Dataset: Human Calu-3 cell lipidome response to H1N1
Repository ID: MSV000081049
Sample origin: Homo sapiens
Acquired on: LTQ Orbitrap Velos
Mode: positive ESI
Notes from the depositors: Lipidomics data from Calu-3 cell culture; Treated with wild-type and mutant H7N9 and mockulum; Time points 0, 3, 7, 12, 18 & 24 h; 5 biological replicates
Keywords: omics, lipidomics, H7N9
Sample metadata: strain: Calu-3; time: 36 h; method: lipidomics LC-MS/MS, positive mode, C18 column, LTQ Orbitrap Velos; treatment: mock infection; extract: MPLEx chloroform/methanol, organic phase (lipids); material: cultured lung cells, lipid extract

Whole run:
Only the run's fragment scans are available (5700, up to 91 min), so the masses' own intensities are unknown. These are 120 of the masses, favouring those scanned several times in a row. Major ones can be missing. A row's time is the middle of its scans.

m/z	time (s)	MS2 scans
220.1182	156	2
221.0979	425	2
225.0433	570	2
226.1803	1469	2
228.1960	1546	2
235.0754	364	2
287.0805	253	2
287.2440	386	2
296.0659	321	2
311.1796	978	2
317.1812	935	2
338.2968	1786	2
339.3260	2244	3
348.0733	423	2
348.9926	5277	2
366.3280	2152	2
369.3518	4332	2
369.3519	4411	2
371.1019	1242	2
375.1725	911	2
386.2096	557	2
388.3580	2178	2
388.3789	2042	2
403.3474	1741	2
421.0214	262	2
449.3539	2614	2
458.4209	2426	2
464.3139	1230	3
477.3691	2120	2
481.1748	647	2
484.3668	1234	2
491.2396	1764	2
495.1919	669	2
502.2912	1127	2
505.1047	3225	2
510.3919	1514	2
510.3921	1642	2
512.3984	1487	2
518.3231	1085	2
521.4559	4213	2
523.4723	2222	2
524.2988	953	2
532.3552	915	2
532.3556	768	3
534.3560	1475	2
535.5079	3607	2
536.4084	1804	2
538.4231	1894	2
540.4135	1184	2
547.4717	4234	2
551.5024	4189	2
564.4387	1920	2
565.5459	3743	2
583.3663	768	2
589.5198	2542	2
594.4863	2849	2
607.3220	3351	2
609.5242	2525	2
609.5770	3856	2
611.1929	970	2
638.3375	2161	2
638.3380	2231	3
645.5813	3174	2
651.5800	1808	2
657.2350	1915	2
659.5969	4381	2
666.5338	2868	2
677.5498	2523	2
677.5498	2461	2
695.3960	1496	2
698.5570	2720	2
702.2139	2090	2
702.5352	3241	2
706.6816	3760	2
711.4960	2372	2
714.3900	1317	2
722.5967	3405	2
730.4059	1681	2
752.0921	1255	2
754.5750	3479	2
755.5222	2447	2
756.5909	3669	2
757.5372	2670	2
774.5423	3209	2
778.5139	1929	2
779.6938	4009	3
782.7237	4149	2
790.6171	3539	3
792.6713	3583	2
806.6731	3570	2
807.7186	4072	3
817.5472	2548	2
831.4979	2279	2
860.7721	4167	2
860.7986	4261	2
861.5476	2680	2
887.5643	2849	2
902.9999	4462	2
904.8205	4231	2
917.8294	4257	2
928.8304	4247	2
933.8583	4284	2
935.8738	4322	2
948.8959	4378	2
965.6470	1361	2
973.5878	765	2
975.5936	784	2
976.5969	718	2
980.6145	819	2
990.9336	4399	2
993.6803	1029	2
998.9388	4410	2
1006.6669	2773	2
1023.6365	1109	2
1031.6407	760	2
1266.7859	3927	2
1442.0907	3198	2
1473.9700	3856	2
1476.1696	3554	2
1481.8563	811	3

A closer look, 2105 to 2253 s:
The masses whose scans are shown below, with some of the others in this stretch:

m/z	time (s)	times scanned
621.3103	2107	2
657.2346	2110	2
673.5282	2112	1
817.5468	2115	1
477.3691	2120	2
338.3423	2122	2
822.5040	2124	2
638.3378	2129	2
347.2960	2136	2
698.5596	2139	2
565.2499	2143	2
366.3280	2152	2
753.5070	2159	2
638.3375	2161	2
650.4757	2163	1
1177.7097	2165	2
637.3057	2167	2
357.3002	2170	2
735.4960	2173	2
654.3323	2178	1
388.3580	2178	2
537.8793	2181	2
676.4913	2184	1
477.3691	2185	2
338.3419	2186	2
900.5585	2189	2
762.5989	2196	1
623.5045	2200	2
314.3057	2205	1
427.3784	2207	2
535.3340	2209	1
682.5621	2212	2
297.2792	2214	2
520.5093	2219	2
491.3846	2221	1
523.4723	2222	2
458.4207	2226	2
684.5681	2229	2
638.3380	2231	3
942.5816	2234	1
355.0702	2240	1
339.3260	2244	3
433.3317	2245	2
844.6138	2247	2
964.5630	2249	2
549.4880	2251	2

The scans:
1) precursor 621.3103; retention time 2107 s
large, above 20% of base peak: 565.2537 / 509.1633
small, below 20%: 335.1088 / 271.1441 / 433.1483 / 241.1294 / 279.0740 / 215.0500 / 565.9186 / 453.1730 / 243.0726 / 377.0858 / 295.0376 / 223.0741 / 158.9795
The ion is C33H51O7P2+. A better scan would help confirm this. Much of the strong signal is not assigned to this ion.

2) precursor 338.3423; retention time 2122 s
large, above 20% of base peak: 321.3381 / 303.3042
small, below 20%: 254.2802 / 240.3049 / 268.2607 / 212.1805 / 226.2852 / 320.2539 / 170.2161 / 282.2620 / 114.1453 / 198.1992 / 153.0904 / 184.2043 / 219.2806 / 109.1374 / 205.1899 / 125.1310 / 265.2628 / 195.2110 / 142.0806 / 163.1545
The ion is C22H44NO+.
Peak assignments: 303.3042 C22H39+ (loss of H2O + NH3)

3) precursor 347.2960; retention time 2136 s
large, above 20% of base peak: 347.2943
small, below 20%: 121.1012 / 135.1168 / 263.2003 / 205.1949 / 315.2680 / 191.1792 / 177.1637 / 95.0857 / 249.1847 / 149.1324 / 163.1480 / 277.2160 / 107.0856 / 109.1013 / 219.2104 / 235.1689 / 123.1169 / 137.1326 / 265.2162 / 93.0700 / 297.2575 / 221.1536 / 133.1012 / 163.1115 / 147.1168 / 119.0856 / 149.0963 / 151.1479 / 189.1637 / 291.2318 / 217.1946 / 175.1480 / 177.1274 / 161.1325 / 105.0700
A weak lead: FA 22:4 methyl ester, C23H38O2, [M+H]+.
Peak assignments: 347.2943 C23H39O2+ (precursor); 315.2680 C22H35O+ (loss of CH4O); 297.2575 C22H33+; 291.2318 C19H31O2+ (loss of C4H8); 277.2160 C18H29O2+ (loss of C5H10); 265.2162 C17H29O2+ (loss of C6H10); 263.2003 C17H27O2+ (loss of C6H12); 249.1847 C16H25O2+ (loss of C7H14); 235.1689 C15H23O2+; 221.1536 C14H21O2+; 219.2104 C16H27+; 217.1946 C16H25+; 205.1949 C15H25+; 191.1792 C14H23+; 189.1637 C14H21+; 177.1637 C13H21+; 177.1274 C12H17O+; 175.1480 C13H19+; 163.1480 C12H19+; 163.1115 C11H15O+; 161.1325 C12H17+; 151.1479 C11H19+; 149.1324 C11H17+; 149.0963 C10H13O+; 147.1168 C11H15+; 137.1326 C10H17+; 135.1168 C10H15+; 133.1012 C10H13+; 123.1169 C9H15+; 121.1012 C9H13+; 119.0856 C9H11+; 109.1013 C8H13+; 107.0856 C8H11+; 105.0700 C8H9+; 95.0857 C7H11+; 93.0700 C7H9+

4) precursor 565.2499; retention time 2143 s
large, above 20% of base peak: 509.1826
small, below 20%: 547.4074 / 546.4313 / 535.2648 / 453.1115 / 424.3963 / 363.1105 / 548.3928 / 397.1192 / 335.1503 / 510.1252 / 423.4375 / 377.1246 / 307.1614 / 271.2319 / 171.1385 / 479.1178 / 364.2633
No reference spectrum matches. Formula: undetermined.

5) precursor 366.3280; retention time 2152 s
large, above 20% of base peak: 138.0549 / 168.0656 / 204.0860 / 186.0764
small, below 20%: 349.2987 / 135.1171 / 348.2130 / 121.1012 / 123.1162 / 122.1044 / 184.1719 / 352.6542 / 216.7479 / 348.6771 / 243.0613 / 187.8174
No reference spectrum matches. Formula: undetermined. Fragments with one fitting formula: 138.0549 C7H8NO2+, 135.1171 C10H15+, 123.1162 C9H15+, 121.1012 C9H13+.

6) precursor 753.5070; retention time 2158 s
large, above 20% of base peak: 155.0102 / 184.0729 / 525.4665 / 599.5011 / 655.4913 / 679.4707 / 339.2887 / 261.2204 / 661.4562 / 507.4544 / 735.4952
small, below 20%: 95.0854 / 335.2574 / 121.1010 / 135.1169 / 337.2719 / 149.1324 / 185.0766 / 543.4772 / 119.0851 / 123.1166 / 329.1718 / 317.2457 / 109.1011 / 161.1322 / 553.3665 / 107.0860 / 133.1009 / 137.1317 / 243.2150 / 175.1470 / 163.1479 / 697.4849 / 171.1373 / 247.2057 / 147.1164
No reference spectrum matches. Formula: undetermined. Mass differences fit H2O to 735.4952. Fragments with one fitting formula: 163.1479 C12H19+, 161.1322 C12H17+, 149.1324 C11H17+, 147.1164 C11H15+, 137.1317 C10H17+, 135.1169 C10H15+, 133.1009 C10H13+, 123.1166 C9H15+, 121.1010 C9H13+, 119.0851 C9H11+, 109.1011 C8H13+, 107.0860 C8H11+, 95.0854 C7H11+.

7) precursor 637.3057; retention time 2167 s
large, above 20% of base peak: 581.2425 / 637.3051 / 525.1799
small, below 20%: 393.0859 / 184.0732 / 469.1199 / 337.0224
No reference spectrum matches. Tentative formulas, best first: C29H49O15+ 0.62; C28H46N4NaO11+ 0.08. The first would be C29H48O15 as [M+H]+. If C29H49O15+: fragment formulas: 581.2425 C25H41O15+, 525.1799 C21H33O15+, 393.0859 C11H21O15+. Mass differences fit C4H8 to 581.2425.

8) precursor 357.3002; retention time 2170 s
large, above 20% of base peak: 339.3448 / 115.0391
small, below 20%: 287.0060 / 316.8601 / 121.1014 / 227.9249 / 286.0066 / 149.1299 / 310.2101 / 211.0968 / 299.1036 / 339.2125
C21H41O4+; most likely C21H40O4 as [M+H]+. No structure assigned.

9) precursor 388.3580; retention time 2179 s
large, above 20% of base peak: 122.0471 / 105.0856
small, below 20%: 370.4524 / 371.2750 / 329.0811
The ion is C26H46NO+. A better scan would help confirm this.

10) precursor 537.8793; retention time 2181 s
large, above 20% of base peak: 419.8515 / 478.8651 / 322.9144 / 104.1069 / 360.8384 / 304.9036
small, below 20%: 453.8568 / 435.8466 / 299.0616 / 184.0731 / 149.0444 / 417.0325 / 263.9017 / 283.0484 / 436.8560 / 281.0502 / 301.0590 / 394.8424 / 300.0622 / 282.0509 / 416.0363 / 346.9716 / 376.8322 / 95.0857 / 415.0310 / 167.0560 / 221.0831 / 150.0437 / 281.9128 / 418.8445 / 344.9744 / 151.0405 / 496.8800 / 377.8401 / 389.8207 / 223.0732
Likely inorganic or metal-containing ion.

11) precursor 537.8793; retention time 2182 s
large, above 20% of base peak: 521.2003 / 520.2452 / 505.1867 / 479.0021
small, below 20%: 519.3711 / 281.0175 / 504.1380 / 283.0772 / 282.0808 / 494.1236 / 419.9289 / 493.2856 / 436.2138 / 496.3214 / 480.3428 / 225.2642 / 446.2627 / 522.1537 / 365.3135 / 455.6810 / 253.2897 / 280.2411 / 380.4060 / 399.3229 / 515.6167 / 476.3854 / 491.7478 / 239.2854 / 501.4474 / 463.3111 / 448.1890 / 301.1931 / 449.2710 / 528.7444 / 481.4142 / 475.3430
Likely inorganic or metal-containing ion. A better scan would help confirm this.

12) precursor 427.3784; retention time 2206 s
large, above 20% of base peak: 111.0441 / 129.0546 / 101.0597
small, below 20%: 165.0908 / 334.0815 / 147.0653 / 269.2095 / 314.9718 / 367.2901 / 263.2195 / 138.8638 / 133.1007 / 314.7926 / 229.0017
C26H51O4+; most likely C26H50O4 as [M+H]+. No structure assigned. Likely class: Fatty Acyls.
Peak assignments: 165.0908 C10H13O2+; 147.0653 C6H11O4+; 129.0546 C6H9O3+; 111.0441 C6H7O2+; 101.0597 C5H9O2+
Chance of each structure for C26H50O4 [M+H]+: bis(8-methylnonyl) hexanedioate, CC(C)CCCCCCCOC(=O)CCCCC(=O)OCCCCCCCC(C)C, p=0.21; didecyl hexanedioate, CCCCCCCCCCOC(=O)CCCCC(=O)OCCCCCCCCCC, p=0.08; bis(5-methyl-2-propan-2-ylhexyl) hexanedioate, CC(C)CCC(COC(=O)CCCCC(=O)OCC(CCC(C)C)C(C)C)C(C)C, p=0.03; something else, p=0.68

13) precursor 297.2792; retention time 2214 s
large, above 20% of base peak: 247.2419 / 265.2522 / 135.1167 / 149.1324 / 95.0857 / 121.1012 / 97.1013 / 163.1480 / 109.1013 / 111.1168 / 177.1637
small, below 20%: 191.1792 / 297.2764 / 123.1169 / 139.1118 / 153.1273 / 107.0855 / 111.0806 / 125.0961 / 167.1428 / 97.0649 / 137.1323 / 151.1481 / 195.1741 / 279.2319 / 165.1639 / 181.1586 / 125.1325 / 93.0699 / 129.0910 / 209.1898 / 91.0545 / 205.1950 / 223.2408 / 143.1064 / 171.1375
C19H37O2+; most likely C19H36O2 as [M+H]+. No structure assigned. Likely class: Fatty Acyls.
Peak assignments: 297.2764 C19H37O2+ (precursor); 265.2522 C18H33O+ (loss of CH4O); 247.2419 C18H31+; 209.1898 C14H25O+ (loss of C5H12O); 195.1741 C13H23O+; 181.1586 C12H21O+; 167.1428 C11H19O+; 165.1639 C12H21+; 163.1480 C12H19+; 153.1273 C10H17O+; 151.1481 C11H19+; 149.1324 C11H17+; 139.1118 C9H15O+; 137.1323 C10H17+; 135.1167 C10H15+; 129.0910 C7H13O2+; 125.1325 C9H17+; 125.0961 C8H13O+; 123.1169 C9H15+; 121.1012 C9H13+; 111.1168 C8H15+; 111.0806 C7H11O+; 109.1013 C8H13+; 107.0855 C8H11+; 97.1013 C7H13+; 97.0649 C6H9O+; 95.0857 C7H11+; 93.0699 C7H9+; 91.0545 C7H7+

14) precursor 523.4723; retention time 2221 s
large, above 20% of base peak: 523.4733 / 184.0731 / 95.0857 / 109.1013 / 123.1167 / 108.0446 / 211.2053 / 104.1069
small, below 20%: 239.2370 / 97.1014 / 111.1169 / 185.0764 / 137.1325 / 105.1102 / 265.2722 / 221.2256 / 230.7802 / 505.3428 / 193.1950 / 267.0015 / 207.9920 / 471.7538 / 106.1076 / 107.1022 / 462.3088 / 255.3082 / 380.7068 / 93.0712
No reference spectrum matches. Formula: undetermined. Fragments with one fitting formula: 137.1325 C10H17+, 123.1167 C9H15+, 111.1169 C8H15+, 109.1013 C8H13+, 108.0446 C6H6NO+, 104.1069 C5H14NO+, 97.1014 C7H13+, 95.0857 C7H11+.

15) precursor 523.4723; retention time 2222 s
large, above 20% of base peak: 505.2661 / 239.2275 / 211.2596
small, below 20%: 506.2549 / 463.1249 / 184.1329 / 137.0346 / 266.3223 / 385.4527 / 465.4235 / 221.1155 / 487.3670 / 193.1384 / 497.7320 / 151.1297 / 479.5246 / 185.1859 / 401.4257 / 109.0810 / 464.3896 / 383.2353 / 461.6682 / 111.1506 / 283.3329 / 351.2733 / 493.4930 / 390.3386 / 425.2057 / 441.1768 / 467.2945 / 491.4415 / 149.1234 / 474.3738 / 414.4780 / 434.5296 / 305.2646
The ion is C33H63O4+. A better scan would help confirm this.

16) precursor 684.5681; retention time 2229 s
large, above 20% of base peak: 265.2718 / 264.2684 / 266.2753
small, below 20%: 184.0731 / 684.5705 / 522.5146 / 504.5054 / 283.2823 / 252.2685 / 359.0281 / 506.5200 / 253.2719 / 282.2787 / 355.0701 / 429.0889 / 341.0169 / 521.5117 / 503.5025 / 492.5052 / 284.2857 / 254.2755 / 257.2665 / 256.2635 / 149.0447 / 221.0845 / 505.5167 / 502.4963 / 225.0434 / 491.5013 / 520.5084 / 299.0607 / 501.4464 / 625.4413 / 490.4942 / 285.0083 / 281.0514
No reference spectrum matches. Formula: undetermined. Mass differences fit C6H10O5 to 522.5146, C6H12O6 to 504.5054.

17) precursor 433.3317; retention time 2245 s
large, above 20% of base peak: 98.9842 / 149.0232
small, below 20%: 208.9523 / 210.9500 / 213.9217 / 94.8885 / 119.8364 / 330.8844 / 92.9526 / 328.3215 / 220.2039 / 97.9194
Tentative composition C27H45O4+. Much of the strong signal is not assigned to this ion.

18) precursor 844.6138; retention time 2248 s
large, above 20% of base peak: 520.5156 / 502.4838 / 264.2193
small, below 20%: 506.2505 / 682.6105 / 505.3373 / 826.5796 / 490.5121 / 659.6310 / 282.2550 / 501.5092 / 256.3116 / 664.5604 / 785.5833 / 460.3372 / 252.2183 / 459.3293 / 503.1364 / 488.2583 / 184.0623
The ion is C46H86NO12+. A better scan would help confirm this.

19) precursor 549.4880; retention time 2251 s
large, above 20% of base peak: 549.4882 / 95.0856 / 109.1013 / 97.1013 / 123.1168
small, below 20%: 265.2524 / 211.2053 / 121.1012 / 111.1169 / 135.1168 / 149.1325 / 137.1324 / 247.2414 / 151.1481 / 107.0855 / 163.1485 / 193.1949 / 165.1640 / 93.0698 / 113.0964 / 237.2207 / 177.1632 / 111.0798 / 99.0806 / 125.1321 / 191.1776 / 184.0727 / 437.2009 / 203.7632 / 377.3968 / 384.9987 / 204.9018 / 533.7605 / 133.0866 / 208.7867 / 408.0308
C35H65O4+; most likely C35H66O5 as [M+H-H2O]+. No structure assigned. Likely class: Glycerolipids.
Peak assignments: 549.4882 C35H65O4+ (precursor); 265.2524 C18H33O+; 247.2414 C18H31+; 237.2207 C16H29O+; 211.2053 C14H27O+; 193.1949 C14H25+; 177.1632 C13H21+; 165.1640 C12H21+; 163.1485 C12H19+; 151.1481 C11H19+; 149.1325 C11H17+; 137.1324 C10H17+; 135.1168 C10H15+; 123.1168 C9H15+; 121.1012 C9H13+; 113.0964 C7H13O+; 111.1169 C8H15+; 109.1013 C8H13+; 107.0855 C8H11+; 97.1013 C7H13+; 95.0856 C7H11+; 93.0698 C7H9+

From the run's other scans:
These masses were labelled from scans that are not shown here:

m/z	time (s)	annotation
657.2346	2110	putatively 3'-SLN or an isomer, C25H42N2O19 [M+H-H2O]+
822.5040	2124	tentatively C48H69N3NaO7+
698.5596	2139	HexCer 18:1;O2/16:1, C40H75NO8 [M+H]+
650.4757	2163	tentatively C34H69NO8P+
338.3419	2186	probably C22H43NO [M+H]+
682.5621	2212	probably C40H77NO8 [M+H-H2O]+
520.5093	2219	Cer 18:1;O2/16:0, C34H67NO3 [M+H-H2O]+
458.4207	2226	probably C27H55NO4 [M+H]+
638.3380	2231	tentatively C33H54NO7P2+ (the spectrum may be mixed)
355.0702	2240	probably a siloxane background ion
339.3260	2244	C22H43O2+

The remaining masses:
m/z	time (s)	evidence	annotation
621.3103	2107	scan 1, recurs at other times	probably C33H51O7P2+ (the spectrum may be mixed) (perhaps background, or a peak's tail)
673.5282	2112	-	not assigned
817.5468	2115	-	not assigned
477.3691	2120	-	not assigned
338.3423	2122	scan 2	C22H44NO+
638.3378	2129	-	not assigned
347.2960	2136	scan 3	tentatively FA 22:4 methyl ester, C23H38O2 [M+H]+
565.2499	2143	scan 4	not assigned
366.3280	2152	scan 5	not assigned
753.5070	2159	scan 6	not assigned
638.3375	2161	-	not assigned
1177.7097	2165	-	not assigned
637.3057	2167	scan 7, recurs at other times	not assigned (perhaps background, or a peak's tail)
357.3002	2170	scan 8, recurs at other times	probably C21H40O4 [M+H]+ (perhaps background, or a peak's tail)
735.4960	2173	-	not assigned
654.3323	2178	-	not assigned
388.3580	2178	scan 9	probably C26H46NO+
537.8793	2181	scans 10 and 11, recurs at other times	probably an inorganic or metal-containing ion (perhaps background, or a peak's tail)
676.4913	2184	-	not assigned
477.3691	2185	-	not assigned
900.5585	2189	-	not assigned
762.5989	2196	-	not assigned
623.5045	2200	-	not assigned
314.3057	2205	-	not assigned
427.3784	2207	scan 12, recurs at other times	probably C26H50O4 [M+H]+ (perhaps background, or a peak's tail)
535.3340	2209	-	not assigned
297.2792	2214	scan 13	probably C19H36O2 [M+H]+
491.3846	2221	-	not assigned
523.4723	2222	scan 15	probably C33H63O4+
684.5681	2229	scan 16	not assigned
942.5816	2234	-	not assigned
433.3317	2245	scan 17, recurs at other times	tentatively C27H45O4+ (the spectrum may be mixed) (perhaps background, or a peak's tail)
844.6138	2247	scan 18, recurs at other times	probably C46H86NO12+ (perhaps background, or a peak's tail)
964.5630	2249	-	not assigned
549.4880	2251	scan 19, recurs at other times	probably C35H66O5 [M+H-H2O]+ (perhaps background, or a peak's tail)